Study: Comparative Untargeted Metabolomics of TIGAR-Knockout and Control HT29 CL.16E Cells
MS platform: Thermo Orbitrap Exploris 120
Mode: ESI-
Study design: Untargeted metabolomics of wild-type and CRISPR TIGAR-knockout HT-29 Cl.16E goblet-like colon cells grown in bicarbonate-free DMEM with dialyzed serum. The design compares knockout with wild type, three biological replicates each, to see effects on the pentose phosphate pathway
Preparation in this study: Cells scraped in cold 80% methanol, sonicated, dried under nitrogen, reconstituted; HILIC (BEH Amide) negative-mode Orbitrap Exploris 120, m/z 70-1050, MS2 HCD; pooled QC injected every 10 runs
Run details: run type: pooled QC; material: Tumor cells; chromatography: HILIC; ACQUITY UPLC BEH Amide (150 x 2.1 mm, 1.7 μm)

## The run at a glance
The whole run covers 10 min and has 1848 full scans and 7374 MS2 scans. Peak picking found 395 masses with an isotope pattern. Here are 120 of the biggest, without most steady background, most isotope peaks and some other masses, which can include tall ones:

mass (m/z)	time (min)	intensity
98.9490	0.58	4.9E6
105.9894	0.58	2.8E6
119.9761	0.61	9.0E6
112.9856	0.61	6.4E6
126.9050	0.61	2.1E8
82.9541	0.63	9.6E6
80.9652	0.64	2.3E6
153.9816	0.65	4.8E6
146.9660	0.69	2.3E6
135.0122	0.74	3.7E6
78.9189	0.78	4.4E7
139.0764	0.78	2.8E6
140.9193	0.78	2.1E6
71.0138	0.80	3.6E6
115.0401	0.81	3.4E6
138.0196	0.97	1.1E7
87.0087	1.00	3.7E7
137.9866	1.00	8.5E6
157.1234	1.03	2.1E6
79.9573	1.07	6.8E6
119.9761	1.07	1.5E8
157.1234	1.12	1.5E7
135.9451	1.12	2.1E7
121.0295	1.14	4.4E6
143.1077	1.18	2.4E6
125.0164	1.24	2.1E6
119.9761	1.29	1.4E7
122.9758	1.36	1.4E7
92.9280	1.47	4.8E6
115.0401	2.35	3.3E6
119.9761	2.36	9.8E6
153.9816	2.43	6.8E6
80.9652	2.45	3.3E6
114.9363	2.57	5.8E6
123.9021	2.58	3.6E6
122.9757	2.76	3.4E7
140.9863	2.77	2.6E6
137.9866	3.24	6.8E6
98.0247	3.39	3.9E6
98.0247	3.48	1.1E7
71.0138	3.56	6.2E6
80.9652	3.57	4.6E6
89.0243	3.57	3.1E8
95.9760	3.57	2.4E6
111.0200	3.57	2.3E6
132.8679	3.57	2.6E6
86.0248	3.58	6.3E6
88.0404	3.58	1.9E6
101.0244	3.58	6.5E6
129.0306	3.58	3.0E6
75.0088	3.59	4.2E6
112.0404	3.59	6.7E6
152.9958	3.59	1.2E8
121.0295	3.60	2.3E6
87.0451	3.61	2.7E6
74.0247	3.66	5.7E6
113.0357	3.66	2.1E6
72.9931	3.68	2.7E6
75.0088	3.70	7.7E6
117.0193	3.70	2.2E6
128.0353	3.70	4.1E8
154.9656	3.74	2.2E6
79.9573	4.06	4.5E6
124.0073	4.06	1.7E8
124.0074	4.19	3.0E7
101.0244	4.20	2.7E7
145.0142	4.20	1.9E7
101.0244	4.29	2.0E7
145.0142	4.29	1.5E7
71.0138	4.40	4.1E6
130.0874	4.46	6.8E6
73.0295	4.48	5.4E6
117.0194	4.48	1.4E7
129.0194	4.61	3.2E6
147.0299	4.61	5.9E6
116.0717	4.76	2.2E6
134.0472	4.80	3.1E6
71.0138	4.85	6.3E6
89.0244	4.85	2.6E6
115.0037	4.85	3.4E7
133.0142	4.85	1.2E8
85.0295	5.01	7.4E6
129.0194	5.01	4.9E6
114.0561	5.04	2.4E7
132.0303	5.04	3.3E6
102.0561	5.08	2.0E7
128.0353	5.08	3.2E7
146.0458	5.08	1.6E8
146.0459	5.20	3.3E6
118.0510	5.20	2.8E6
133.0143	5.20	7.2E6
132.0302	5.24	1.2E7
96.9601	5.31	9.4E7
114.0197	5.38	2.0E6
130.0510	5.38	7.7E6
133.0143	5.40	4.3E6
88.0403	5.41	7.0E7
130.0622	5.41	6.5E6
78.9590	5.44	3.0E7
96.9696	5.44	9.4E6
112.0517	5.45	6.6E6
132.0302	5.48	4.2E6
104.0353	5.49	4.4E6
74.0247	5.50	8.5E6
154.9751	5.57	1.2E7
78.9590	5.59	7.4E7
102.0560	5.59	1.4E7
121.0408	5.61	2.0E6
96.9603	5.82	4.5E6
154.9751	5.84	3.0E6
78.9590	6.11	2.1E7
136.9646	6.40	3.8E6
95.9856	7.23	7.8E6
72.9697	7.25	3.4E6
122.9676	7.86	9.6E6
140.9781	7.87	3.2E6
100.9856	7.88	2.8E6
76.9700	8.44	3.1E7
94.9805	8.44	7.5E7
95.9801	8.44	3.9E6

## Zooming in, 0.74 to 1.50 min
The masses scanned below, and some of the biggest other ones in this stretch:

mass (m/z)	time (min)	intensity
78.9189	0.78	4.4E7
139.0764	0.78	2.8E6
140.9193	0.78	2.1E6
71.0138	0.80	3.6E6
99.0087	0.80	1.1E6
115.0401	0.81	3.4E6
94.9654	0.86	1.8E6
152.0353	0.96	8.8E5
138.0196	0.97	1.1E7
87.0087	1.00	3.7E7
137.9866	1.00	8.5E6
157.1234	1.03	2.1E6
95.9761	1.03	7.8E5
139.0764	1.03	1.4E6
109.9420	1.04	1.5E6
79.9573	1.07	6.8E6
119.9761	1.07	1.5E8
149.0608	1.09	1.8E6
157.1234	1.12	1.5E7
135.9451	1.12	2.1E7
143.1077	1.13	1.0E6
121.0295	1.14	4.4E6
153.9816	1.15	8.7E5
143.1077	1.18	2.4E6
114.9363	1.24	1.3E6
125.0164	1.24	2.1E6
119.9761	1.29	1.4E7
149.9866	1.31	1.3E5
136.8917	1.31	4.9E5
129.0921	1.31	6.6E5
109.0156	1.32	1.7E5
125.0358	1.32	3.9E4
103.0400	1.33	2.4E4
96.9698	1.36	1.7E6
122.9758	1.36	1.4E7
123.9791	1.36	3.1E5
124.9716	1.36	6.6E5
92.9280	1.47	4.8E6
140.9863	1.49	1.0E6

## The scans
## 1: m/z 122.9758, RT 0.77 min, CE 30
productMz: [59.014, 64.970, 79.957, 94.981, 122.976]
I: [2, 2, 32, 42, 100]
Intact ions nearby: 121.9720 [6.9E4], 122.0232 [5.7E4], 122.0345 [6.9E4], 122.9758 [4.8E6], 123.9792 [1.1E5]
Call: Ion formula C2H3O4S-; adduct and structure open. Class: Organic sulfonic acids and derivatives.
Fragment ions:
  122.976 precursor
  94.981 CH3O3S- (loss of CO)
  64.970 HO2S- (loss of C2H2O2)
  59.014 C2H3O2- (loss of O2S)

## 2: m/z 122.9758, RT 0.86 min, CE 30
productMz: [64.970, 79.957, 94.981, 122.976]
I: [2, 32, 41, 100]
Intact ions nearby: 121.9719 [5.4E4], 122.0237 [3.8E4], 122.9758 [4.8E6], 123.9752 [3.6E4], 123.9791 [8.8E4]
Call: Ion formula C2H3O4S-; adduct and structure open. Class: Organic sulfonic acids and derivatives.
Fragment ions:
  122.976 precursor
  94.981 CH3O3S- (loss of CO)
  64.970 HO2S- (loss of C2H2O2)

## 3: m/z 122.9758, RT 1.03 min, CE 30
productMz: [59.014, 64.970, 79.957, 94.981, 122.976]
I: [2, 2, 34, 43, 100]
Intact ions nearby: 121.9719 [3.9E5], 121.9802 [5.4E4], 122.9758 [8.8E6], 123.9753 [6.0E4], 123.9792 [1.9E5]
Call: Ion formula C2H3O4S-; adduct and structure open. Class: Organic sulfonic acids and derivatives.
Fragment ions:
  122.976 precursor
  94.981 CH3O3S- (loss of CO)
  64.970 HO2S- (loss of C2H2O2)
  59.014 C2H3O2- (loss of O2S)

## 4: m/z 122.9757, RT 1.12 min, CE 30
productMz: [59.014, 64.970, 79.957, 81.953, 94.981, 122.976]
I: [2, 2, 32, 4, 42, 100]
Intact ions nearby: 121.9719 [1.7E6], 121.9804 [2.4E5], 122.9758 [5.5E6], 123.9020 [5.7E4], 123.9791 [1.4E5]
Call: Ion formula C2H3O4S-; adduct and structure open. Class: Organic sulfonic acids and derivatives.
Fragment ions:
  122.976 precursor
  94.981 CH3O3S- (loss of CO)
  64.970 HO2S- (loss of C2H2O2)
  59.014 C2H3O2- (loss of O2S)

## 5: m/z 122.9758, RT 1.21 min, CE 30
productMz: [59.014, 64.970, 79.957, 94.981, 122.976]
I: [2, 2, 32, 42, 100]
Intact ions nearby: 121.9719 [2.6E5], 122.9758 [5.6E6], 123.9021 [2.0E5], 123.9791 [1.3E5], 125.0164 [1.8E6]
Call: Ion formula C2H3O4S-; adduct and structure open. Class: Organic sulfonic acids and derivatives.
Fragment ions:
  122.976 precursor
  94.981 CH3O3S- (loss of CO)
  64.970 HO2S- (loss of C2H2O2)
  59.014 C2H3O2- (loss of O2S)

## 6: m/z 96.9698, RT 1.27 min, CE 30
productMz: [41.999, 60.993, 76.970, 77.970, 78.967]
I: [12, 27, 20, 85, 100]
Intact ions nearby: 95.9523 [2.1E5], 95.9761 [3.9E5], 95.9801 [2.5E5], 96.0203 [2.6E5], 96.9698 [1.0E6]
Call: Likely inorganic or metal-containing ion.

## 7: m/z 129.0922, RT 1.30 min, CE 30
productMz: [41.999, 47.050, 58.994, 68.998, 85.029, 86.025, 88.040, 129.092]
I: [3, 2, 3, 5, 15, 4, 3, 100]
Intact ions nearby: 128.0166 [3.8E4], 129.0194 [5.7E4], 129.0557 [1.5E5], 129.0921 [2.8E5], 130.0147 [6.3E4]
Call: Ion C7H13O2-, likely [M-H]- of C7H14O2; structure open.

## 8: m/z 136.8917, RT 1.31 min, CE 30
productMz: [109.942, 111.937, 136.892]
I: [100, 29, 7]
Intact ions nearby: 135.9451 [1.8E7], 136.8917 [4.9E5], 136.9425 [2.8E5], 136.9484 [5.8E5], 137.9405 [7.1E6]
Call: Likely inorganic or metal-containing ion. The spectrum may be mixed.

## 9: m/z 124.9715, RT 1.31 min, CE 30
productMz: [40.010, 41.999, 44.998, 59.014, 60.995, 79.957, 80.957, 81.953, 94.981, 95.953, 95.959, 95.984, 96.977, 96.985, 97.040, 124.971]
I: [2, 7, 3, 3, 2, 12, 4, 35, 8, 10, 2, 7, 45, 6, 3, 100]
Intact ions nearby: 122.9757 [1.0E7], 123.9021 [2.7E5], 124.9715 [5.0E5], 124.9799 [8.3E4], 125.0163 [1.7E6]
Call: Likely inorganic or metal-containing ion. The spectrum may be mixed.

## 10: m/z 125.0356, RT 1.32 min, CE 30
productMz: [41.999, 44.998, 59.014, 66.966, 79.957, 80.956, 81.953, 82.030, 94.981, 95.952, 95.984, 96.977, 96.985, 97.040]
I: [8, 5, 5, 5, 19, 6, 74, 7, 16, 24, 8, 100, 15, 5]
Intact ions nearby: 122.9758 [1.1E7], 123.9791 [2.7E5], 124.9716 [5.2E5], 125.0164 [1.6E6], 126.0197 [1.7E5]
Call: Best ion formula, uncertain: C5H5N2O2-. The spectrum may be mixed.

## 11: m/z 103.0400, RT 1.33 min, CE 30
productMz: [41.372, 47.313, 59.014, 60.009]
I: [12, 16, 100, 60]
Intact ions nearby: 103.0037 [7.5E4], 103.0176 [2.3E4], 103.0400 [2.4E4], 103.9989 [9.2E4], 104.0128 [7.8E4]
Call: Ion formula C4H7O3-; adduct and structure open. A better scan would help confirm this. The spectrum may be mixed.
Fragment ions:
  59.014 C2H3O2- (loss of C2H4O)

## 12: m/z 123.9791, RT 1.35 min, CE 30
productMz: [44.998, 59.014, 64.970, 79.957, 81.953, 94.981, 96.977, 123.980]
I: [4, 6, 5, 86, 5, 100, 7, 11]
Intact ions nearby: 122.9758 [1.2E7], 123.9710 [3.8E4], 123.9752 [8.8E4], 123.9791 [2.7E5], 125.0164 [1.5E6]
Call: Ion C2H3O4S-, likely [M-H]- of C2H4O4S; structure open. The selected precursor is its M+1 isotope peak. The spectrum may be mixed.

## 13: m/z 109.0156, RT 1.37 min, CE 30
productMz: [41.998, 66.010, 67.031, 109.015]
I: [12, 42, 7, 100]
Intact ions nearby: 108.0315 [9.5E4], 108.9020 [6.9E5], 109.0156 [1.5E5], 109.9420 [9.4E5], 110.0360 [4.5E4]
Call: Ion formula C3HN4O-; adduct and structure open.
Fragment ions:
  109.015 precursor
  41.998 CNO- (loss of C2HN3)

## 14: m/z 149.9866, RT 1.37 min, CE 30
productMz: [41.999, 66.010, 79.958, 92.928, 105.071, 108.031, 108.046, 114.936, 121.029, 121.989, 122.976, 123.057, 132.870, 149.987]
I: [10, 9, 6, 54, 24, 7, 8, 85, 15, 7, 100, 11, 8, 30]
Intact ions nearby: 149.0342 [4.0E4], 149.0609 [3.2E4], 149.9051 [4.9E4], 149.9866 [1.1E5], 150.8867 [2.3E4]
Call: Reads as iron adduct ion (FeC3H7N2Na-).

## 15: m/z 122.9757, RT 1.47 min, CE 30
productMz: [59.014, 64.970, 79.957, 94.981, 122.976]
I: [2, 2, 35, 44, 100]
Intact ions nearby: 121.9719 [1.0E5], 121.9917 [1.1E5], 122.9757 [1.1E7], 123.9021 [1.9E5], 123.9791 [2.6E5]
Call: Ion C2H3O4S-, likely [M-H]- of C2H4O4S; structure open. Class: Organic sulfonic acids and derivatives.
Fragment ions:
  122.976 precursor
  94.981 CH3O3S- (loss of CO)
  64.970 HO2S- (loss of C2H2O2)
  59.014 C2H3O2- (loss of O2S)
Ranked candidates for C2H4O4S [M-H]-:
  Sulfoacetaldehyde, O=CCS(=O)(=O)O 0.48
  oxirane-2-sulfonic acid, O=S(=O)(O)C1CO1 0.04
  something else 0.48

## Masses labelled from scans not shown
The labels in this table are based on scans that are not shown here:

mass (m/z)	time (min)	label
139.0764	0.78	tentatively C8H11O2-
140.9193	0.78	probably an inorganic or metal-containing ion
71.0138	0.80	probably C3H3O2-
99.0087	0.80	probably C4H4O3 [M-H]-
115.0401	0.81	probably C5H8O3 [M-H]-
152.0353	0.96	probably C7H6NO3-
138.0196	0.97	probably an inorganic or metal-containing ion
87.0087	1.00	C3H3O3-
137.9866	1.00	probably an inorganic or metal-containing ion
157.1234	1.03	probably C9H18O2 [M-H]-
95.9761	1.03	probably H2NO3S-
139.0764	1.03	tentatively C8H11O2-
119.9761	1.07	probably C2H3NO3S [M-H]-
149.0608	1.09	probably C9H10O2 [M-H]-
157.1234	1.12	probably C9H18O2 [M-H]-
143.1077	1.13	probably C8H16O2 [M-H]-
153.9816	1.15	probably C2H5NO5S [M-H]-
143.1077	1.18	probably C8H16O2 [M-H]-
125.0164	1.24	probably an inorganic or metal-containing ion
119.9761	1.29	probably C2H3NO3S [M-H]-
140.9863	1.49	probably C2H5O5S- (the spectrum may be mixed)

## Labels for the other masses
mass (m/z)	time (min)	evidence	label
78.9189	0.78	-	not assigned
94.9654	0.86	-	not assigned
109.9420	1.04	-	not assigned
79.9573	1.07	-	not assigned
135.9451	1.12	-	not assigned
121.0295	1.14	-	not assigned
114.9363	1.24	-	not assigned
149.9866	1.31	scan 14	probably an iron adduct ion
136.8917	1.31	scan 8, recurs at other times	probably an inorganic or metal-containing ion (perhaps background, or a peak's tail)
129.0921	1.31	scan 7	probably C7H14O2 [M-H]-
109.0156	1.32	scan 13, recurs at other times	C3HN4O- (perhaps background, or a peak's tail)
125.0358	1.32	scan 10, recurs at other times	tentatively C5H5N2O2- (the spectrum may be mixed) (perhaps background, or a peak's tail)
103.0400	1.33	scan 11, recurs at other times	probably C4H7O3- (the spectrum may be mixed) (perhaps background, or a peak's tail)
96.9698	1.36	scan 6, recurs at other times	probably an inorganic or metal-containing ion (perhaps background, or a peak's tail)
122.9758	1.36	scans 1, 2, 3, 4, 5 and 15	probably C2H4O4S [M-H]-
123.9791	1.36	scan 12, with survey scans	probably an isotope peak of 122.9758
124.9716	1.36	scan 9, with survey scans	probably an isotope peak of 122.9758
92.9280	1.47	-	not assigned